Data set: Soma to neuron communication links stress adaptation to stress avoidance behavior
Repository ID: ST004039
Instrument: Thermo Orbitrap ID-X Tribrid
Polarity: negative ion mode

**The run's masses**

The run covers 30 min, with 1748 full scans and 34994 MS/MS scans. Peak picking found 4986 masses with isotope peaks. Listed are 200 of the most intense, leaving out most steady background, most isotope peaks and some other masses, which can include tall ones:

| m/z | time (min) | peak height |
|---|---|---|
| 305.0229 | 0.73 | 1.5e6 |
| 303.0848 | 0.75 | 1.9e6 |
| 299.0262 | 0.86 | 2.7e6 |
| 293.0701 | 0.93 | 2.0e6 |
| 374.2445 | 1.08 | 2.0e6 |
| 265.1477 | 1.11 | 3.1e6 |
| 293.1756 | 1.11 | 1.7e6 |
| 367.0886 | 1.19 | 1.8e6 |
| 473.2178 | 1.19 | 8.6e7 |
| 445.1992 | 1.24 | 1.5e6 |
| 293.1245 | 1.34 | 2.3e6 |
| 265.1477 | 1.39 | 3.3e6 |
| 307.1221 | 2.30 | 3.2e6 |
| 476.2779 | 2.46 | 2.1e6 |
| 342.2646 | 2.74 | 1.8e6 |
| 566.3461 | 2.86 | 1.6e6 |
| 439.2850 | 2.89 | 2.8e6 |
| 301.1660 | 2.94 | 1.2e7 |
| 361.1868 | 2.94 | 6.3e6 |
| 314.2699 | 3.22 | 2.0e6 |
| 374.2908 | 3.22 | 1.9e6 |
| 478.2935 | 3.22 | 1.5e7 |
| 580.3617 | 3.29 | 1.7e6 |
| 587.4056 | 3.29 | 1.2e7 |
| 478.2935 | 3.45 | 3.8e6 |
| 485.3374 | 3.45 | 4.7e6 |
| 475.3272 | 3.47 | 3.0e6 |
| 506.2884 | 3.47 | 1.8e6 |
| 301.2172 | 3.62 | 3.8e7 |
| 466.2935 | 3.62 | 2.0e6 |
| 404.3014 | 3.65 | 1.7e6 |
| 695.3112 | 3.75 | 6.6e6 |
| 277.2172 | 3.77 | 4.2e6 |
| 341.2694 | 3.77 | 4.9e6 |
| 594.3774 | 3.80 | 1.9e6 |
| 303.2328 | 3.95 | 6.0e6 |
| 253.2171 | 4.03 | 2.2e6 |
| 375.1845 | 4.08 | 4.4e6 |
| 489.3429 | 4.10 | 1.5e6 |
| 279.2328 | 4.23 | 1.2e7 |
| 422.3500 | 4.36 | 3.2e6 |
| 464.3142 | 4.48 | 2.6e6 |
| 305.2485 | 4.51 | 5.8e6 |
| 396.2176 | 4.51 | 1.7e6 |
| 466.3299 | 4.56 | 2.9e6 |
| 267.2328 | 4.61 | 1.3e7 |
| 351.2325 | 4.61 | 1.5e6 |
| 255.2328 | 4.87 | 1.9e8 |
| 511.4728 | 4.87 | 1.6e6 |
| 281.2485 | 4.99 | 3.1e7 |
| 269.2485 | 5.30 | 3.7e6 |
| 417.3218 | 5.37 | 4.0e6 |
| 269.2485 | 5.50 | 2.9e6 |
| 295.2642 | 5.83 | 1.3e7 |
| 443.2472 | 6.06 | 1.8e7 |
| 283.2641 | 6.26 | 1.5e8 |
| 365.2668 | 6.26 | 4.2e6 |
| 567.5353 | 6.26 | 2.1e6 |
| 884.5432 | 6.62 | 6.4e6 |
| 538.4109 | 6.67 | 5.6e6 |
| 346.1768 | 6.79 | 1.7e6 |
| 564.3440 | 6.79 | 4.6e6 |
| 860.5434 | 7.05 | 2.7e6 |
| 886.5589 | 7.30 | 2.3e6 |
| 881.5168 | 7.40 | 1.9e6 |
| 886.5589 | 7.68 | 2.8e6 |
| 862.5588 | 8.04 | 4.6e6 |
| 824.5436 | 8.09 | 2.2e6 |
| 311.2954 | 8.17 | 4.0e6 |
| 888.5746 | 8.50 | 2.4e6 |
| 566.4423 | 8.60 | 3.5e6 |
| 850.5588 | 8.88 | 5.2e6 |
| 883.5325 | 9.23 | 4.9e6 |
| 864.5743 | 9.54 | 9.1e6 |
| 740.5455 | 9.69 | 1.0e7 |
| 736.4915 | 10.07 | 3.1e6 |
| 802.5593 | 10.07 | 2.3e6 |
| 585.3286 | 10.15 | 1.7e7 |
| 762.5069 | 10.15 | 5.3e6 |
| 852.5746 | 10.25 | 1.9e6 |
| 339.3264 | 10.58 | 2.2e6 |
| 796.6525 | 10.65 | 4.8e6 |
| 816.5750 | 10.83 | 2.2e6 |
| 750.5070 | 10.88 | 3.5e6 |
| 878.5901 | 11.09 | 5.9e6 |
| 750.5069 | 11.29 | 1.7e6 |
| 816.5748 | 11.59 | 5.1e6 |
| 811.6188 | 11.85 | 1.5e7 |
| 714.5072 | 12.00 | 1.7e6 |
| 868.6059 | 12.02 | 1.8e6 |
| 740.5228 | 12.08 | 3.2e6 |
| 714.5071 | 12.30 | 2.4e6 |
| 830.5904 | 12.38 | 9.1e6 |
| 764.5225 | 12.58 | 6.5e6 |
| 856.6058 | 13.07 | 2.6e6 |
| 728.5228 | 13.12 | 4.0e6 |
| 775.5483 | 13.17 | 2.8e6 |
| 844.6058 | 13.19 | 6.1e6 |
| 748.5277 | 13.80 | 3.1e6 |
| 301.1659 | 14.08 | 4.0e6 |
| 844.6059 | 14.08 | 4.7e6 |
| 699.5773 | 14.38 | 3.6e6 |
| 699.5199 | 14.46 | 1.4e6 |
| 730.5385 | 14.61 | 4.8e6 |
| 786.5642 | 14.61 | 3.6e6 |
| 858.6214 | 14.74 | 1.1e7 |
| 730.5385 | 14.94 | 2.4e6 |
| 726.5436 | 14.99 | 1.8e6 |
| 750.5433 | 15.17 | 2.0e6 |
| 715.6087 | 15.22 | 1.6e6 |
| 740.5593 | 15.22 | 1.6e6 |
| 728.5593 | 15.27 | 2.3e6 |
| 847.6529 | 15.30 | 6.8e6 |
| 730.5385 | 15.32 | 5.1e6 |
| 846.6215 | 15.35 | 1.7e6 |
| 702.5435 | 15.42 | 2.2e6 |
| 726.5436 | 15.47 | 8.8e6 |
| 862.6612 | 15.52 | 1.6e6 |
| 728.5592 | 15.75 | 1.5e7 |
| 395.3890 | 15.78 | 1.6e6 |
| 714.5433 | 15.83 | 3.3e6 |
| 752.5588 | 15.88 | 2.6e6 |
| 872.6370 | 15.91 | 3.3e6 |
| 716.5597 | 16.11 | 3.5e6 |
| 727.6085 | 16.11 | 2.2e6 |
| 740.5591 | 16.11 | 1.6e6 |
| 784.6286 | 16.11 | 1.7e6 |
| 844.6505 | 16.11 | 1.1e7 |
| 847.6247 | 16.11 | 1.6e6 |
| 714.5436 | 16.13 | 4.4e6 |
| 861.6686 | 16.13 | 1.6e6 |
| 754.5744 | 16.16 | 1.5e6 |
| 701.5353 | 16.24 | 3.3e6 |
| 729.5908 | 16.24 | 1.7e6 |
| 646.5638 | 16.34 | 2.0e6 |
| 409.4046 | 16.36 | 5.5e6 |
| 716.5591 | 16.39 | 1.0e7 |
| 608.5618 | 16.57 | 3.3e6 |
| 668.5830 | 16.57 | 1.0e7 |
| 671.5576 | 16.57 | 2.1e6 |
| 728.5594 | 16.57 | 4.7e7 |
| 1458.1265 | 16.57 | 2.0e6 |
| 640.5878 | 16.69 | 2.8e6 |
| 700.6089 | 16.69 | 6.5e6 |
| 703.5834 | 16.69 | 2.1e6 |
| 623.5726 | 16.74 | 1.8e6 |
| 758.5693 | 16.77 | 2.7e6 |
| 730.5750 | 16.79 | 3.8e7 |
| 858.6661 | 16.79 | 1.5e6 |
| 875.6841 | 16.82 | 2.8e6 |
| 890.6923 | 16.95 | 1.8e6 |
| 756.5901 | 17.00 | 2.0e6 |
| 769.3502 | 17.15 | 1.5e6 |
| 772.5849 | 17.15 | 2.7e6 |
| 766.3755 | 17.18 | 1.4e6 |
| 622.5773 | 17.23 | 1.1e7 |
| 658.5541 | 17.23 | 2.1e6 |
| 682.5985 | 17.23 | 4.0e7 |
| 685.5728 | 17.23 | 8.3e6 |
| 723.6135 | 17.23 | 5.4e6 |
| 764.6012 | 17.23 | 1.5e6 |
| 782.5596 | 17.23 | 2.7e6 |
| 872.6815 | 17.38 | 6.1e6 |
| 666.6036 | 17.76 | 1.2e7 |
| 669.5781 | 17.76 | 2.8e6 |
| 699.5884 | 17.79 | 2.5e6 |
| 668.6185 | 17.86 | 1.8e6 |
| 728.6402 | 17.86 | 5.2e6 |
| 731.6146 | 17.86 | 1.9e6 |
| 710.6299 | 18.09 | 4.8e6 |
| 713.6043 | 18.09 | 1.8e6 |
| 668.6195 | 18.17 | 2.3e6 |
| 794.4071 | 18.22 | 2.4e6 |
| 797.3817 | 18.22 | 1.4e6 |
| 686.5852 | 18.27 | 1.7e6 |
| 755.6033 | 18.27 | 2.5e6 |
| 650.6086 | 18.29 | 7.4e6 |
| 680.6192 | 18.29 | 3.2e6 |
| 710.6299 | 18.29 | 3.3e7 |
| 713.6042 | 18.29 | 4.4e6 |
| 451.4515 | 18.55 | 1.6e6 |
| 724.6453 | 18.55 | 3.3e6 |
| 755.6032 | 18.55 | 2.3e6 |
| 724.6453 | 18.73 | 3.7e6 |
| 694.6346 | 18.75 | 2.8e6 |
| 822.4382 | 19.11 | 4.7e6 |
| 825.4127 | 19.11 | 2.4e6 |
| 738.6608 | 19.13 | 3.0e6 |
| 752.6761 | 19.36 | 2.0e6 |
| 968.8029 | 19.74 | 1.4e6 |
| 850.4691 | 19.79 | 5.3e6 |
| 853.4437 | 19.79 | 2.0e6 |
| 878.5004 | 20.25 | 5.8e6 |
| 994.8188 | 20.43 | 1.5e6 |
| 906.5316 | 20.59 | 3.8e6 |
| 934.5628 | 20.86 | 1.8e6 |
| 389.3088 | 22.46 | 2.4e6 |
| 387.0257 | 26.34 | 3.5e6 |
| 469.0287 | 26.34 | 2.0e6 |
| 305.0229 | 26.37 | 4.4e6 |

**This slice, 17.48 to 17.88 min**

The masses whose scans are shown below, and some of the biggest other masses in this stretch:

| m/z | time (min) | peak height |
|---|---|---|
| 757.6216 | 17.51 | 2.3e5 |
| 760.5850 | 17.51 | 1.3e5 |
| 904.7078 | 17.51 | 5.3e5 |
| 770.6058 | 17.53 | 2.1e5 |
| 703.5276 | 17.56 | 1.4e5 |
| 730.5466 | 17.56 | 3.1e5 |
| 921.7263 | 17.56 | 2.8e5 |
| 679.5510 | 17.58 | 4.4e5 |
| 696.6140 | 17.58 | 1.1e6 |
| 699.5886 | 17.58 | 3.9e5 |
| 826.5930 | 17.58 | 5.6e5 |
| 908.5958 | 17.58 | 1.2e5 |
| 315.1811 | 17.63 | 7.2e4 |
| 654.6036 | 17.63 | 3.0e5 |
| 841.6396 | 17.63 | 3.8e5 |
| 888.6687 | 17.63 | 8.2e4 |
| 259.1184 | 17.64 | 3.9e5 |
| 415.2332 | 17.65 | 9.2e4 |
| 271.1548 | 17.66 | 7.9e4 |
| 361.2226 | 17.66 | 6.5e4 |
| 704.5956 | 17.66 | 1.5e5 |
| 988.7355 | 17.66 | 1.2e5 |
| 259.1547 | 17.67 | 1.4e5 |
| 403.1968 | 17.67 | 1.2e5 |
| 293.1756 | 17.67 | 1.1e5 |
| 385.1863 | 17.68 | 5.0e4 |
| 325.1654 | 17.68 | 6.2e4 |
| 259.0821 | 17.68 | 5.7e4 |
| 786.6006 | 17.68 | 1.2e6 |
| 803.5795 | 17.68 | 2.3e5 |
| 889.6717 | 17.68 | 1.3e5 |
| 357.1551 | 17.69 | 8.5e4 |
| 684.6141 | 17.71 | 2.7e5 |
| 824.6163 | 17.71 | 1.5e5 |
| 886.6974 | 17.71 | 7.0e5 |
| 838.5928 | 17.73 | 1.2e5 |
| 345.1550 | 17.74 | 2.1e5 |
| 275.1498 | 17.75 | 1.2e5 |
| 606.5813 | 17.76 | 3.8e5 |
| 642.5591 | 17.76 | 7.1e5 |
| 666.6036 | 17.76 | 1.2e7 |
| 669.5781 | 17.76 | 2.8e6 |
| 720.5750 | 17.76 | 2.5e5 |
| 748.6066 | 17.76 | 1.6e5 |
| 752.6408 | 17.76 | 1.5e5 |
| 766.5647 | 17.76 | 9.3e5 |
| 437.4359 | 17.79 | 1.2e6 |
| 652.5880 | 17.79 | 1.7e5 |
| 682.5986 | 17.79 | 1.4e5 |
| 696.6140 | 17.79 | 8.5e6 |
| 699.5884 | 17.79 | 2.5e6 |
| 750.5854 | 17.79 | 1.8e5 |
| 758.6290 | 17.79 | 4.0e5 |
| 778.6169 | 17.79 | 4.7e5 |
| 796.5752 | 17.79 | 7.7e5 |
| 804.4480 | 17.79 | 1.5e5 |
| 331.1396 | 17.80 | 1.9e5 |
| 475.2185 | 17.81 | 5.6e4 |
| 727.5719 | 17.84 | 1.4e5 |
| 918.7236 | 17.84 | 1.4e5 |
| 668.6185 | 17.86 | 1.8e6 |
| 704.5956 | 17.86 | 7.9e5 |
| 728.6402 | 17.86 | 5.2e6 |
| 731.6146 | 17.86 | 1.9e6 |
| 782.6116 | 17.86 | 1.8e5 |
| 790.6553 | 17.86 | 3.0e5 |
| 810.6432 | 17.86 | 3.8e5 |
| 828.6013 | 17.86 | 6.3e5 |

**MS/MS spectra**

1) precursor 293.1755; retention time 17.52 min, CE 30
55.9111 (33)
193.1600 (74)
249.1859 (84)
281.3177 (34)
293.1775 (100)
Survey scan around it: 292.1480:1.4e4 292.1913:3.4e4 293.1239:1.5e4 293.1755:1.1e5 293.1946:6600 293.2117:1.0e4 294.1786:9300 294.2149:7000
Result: Composition C17H25O4-; not identified further.

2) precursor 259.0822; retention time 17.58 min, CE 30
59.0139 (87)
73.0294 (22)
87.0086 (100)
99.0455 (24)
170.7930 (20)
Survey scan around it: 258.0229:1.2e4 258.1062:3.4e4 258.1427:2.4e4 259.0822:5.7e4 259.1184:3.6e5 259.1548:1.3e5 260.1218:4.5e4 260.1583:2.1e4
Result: Composition C11H15O7-; not identified further.

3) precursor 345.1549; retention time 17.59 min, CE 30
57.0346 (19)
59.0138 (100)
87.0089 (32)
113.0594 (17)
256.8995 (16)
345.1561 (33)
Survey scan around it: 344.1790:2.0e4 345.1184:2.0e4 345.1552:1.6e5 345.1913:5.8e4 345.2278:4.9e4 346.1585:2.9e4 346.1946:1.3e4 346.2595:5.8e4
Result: Composition C16H25O8-; not identified further.

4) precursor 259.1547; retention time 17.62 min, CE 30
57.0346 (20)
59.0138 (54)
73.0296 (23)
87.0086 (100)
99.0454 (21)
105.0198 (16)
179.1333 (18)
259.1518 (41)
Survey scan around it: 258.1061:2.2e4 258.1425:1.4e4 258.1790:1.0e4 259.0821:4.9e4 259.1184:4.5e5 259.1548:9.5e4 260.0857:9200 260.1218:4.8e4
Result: Composition C13H23O5-; not identified further.

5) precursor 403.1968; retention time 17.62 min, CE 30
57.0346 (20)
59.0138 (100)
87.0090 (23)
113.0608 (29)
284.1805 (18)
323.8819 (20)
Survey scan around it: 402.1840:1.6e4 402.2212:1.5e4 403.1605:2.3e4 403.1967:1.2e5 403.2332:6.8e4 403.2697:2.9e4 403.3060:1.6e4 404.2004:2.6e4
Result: Composition C19H31O9-; not identified further.

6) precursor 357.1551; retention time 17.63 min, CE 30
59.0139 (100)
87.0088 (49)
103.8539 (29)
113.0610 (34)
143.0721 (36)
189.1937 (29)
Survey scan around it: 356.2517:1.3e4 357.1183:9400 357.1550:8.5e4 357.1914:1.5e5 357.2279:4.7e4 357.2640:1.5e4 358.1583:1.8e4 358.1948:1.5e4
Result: Composition C17H25O8-; not identified further.

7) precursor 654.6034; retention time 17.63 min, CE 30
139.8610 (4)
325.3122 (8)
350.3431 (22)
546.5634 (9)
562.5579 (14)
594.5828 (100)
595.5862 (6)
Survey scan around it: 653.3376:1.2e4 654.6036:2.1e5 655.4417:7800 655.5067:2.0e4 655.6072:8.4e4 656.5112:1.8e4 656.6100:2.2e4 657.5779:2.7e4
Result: Likely formula C38H77NO3 ([M+CH3COO]-, ion C40H80NO5-). Likely class: Sphingolipids.

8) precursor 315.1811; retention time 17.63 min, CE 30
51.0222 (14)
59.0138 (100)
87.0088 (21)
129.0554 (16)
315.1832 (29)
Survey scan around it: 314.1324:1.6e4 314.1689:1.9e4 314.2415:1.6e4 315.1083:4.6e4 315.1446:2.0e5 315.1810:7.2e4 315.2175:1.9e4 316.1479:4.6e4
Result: Composition C16H27O6-; not identified further.

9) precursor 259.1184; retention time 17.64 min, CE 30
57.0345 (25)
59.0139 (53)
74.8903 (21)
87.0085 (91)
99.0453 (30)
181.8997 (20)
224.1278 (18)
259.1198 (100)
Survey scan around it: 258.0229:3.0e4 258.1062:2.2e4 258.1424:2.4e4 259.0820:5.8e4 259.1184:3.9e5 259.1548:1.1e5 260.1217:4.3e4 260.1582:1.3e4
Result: Composition C12H19O6-; not identified further.

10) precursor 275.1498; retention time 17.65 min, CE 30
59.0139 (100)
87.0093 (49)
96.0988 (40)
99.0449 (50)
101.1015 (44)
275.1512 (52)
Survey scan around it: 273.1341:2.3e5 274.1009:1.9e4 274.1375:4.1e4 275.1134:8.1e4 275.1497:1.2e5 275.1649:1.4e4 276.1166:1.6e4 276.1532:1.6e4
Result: Composition C13H23O6-; not identified further.

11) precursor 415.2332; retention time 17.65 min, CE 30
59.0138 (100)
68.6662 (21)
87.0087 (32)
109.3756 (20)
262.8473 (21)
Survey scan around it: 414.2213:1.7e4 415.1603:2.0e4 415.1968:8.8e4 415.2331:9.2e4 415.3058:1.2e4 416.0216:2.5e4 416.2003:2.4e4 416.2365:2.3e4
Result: Composition C21H35O8-; not identified further. The spectrum may be mixed.

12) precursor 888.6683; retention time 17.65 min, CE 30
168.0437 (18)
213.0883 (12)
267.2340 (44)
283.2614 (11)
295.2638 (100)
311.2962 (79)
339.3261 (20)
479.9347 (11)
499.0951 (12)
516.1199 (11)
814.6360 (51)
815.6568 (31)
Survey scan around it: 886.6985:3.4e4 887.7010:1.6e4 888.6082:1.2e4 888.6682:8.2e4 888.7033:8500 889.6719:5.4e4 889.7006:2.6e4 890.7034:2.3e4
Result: PC 19:1_20:0, C47H92NO8P, [M+CH3COO]-; phosphatidylcholine by its class-specific fragments.

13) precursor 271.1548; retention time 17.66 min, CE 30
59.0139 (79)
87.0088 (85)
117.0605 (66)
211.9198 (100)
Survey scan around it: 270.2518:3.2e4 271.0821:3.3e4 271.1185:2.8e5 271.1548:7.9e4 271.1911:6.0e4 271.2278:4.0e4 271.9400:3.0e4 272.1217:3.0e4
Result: Composition C14H23O5-; not identified further. The spectrum may be mixed.

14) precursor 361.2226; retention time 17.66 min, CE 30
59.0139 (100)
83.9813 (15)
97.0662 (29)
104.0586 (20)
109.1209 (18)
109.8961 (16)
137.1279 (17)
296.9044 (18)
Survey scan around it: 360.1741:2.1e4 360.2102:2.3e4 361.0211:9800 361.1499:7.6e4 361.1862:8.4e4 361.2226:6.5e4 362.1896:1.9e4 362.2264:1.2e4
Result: Tentative composition C18H33O7-. The spectrum may be mixed.

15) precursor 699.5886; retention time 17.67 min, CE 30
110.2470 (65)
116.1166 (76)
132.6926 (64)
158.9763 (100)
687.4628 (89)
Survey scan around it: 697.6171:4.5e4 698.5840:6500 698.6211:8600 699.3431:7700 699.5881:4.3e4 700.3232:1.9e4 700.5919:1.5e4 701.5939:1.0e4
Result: Reads as inorganic or metal-containing ion. This scan alone may not settle the call.

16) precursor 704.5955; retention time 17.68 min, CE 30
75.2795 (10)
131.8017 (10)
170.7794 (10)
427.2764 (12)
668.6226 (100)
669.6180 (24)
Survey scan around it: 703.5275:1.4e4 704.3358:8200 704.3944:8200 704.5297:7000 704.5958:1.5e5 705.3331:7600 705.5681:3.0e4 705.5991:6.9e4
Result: Tentative composition C41H83ClNO5-.

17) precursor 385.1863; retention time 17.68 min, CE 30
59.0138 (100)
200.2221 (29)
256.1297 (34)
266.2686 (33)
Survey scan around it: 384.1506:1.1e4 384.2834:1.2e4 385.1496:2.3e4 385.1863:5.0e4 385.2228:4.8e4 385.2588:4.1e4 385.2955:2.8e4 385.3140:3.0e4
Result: Tentative composition C19H29O8-. The spectrum may be mixed.

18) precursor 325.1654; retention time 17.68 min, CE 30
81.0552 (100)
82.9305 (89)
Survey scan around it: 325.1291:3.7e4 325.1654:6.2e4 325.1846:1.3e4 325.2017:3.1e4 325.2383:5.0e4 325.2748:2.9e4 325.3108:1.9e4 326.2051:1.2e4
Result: Tentative composition C17H25O6-. Another ion of the same compound would help confirm this. The spectrum may be mixed.

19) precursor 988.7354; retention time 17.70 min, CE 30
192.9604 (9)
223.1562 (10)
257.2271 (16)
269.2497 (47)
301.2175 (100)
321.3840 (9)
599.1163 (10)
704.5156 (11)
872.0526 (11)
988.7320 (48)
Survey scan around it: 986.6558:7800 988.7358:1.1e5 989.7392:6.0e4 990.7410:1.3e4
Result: Likely formula C58H104NO9P ([M-H]-, ion C58H103NO9P-). Likely class: Glycerophospholipids.
Candidates for C58H104NO9P [M-H]-, with the chance of each: CCC=CCC=CCC=CCC=CCC=CCCCC(=O)OC(COC(=O)CCCCCCCCCCCCCCCC)COP(=O)(O)OCCNC(=O)CCCCCCCCCCCCCCC: 9% | CCC=CCC=CCC=CCC=CCC=CCCCC(=O)OCC(COP(=O)(O)OCCNC(=O)CCCCCCCCCCCCCCC)OC(=O)CCCCCCCCCCCCCCCC: 5% | other: 86%

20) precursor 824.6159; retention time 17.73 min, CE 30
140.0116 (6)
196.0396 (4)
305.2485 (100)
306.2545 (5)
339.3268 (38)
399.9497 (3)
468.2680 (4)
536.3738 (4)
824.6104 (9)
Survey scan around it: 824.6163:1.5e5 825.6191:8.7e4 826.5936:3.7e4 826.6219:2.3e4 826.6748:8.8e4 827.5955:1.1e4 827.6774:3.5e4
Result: Lipid: PE 20:3_22:0 (C47H88NO8P, [M-H]-).

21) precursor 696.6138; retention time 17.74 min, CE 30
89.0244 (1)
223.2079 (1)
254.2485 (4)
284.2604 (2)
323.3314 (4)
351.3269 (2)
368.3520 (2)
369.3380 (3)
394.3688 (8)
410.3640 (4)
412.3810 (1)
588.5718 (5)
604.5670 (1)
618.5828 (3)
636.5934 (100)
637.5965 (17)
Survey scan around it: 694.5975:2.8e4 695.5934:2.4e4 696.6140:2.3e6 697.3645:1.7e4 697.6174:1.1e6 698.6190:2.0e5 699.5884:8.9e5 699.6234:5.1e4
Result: Composition C42H82NO6-; not identified further.

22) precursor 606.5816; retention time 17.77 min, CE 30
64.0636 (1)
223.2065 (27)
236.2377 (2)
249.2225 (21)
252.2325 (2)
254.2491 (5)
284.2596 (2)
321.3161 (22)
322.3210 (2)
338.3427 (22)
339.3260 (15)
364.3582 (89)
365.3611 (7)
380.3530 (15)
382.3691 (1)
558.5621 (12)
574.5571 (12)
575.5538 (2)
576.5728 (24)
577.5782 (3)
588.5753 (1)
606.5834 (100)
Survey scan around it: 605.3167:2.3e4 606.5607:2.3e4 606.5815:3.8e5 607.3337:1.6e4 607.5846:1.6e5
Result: Composition C39H76NO3-; not identified further. Likely class: Sphingolipids.

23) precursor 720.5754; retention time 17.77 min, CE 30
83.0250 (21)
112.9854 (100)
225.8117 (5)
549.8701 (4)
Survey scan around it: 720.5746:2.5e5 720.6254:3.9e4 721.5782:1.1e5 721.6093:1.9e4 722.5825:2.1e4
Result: Comes out with scan 22, and together they fit one molecule, C39H77NO3, as [M-H]- there and [M+CF3COO]- here. The ion is then C41H77F3NO5-.

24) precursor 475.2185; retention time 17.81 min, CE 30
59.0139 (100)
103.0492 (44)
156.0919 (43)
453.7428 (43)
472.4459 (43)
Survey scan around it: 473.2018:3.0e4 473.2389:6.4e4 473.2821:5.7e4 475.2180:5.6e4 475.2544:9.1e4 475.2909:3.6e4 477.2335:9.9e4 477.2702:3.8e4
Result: Tentative composition C22H35O11-. Another ion of the same compound would help confirm this. Some main peaks are unassigned, so the spectrum may be mixed. The spectrum may be mixed.

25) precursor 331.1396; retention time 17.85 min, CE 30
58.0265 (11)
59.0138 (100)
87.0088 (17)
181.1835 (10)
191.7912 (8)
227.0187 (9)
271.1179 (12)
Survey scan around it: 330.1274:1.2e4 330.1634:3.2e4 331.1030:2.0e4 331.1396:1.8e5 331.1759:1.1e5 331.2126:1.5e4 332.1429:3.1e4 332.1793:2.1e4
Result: Composition C15H23O8-; not identified further.

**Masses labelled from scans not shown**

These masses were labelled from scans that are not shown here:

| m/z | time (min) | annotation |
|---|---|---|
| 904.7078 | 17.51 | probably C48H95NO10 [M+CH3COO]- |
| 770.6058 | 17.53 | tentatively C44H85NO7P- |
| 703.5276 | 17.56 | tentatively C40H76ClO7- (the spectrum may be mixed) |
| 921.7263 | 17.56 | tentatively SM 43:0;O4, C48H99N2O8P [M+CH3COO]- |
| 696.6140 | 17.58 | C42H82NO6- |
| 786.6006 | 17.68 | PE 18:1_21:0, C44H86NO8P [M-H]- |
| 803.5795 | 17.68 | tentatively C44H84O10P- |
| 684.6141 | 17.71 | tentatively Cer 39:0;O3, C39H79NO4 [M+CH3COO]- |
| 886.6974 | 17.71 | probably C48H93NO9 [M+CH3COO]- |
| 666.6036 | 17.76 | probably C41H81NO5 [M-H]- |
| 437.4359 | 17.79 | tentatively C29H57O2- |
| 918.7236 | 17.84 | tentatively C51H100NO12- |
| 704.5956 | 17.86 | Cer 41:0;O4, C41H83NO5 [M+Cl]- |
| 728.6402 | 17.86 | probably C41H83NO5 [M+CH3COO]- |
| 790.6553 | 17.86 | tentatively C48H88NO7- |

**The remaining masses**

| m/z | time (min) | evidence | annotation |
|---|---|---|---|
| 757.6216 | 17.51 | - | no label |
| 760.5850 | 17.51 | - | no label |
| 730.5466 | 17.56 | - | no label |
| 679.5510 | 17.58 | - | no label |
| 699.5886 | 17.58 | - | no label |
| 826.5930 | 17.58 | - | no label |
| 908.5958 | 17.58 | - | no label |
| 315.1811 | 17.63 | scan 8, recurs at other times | C16H27O6- (perhaps background, or a peak's tail) |
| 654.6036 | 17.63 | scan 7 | probably C38H77NO3 [M+CH3COO]- |
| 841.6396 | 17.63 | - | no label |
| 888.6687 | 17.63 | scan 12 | PC 19:1_20:0, C47H92NO8P [M+CH3COO]- |
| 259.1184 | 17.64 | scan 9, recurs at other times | C12H19O6- (perhaps background, or a peak's tail) |
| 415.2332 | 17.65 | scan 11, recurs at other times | C21H35O8- (the spectrum may be mixed) (perhaps background, or a peak's tail) |
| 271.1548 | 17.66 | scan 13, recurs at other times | probably C14H23O5- (the spectrum may be mixed) (perhaps background, or a peak's tail) |
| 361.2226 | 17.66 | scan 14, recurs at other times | tentatively C18H33O7- (the spectrum may be mixed) (perhaps background, or a peak's tail) |
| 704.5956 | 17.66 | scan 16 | tentatively C41H83ClNO5- |
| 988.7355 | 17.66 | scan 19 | probably C58H104NO9P [M-H]- |
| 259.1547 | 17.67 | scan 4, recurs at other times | C13H23O5- (perhaps background, or a peak's tail) |
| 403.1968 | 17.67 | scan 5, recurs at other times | C19H31O9- (perhaps background, or a peak's tail) |
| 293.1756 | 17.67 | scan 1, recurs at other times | C17H25O4- (perhaps background, or a peak's tail) |
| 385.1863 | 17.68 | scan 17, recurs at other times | tentatively C19H29O8- (the spectrum may be mixed) (perhaps background, or a peak's tail) |
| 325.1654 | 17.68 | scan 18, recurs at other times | tentatively C17H25O6- (the spectrum may be mixed) (perhaps background, or a peak's tail) |
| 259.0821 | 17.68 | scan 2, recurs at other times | C11H15O7- (perhaps background, or a peak's tail) |
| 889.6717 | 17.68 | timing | probably [M+NO3]- of the molecule that gives 886.6974 (C48H93NO9) |
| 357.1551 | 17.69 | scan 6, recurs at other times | C17H25O8- (perhaps background, or a peak's tail) |
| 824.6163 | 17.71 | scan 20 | PE 20:3_22:0, C47H88NO8P [M-H]- |
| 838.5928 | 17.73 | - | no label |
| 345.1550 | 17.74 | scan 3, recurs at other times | C16H25O8- (perhaps background, or a peak's tail) |
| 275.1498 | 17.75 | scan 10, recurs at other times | C13H23O6- (perhaps background, or a peak's tail) |
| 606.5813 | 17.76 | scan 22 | C39H76NO3-, which with 652.5880, 642.5591, 669.5781 and 720.5750 fits [M-H]- of C39H77NO3 |
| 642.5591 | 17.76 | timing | probably [M+Cl]- of the molecule that gives 606.5813 (C39H77NO3) |
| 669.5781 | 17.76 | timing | probably [M+NO3]- of the molecule that gives 606.5813 (C39H77NO3) |
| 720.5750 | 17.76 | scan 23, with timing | probably [M+CF3COO]- of the molecule that gives 606.5813 (C39H77NO3) |
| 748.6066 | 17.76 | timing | probably [M-H+CH3COONa]- of the molecule that gives 666.6036 (C41H81NO5) |
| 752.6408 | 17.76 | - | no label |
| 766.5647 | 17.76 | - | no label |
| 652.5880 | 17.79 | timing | probably [M+HCOO]- of the molecule that gives 606.5813 (C39H77NO3) |
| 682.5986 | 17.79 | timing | probably [M+HCOO]- of the molecule that gives 696.6140 (C40H79NO4) |
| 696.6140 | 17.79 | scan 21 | C42H82NO6-, which with 682.5986, 699.5884 and 750.5854 fits [M+CH3COO]- of C40H79NO4 |
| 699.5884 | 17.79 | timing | probably [M+NO3]- of the molecule that gives 696.6140 (C40H79NO4) |
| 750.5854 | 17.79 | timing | probably [M+CF3COO]- of the molecule that gives 696.6140 (C40H79NO4) |
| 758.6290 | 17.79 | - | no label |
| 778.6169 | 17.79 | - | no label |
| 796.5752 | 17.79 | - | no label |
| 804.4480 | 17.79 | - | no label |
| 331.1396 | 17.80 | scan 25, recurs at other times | C15H23O8- (perhaps background, or a peak's tail) |
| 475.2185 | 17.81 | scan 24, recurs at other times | tentatively C22H35O11- (the spectrum may be mixed) (perhaps background, or a peak's tail) |
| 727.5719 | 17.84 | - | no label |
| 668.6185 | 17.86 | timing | probably [M-H]- of the molecule that gives 704.5956 (Cer 41:0;O4) |
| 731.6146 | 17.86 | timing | probably [M+NO3]- of the molecule that gives 704.5956 (Cer 41:0;O4) |
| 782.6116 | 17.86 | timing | probably [M+CF3COO]- of the molecule that gives 704.5956 (Cer 41:0;O4) |
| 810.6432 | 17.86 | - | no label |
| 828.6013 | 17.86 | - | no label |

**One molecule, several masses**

- At 17.71 min, 2 masses probably come from one molecule, C48H93NO9: 886.6974 [M+CH3COO]- and 889.6717 [M+NO3]-.
- At 17.76 min, 2 masses probably come from one molecule, C41H81NO5: 666.6036 [M-H]- and 748.6066 [M-H+CH3COONa]-.
- At 17.76 min, 5 masses probably come from one molecule, C39H77NO3: 606.5813 [M-H]-, 652.5880 [M+HCOO]-, 642.5591 [M+Cl]-, 669.5781 [M+NO3]- and 720.5750 [M+CF3COO]-.
- At 17.79 min, 4 masses probably come from one molecule, C40H79NO4: 696.6140 [M+CH3COO]-, 682.5986 [M+HCOO]-, 699.5884 [M+NO3]- and 750.5854 [M+CF3COO]-.
- At 17.86 min, 4 masses probably come from one molecule, Cer 41:0;O4 (C41H83NO5): 704.5956 [M+Cl]-, 668.6185 [M-H]-, 731.6146 [M+NO3]- and 782.6116 [M+CF3COO]-.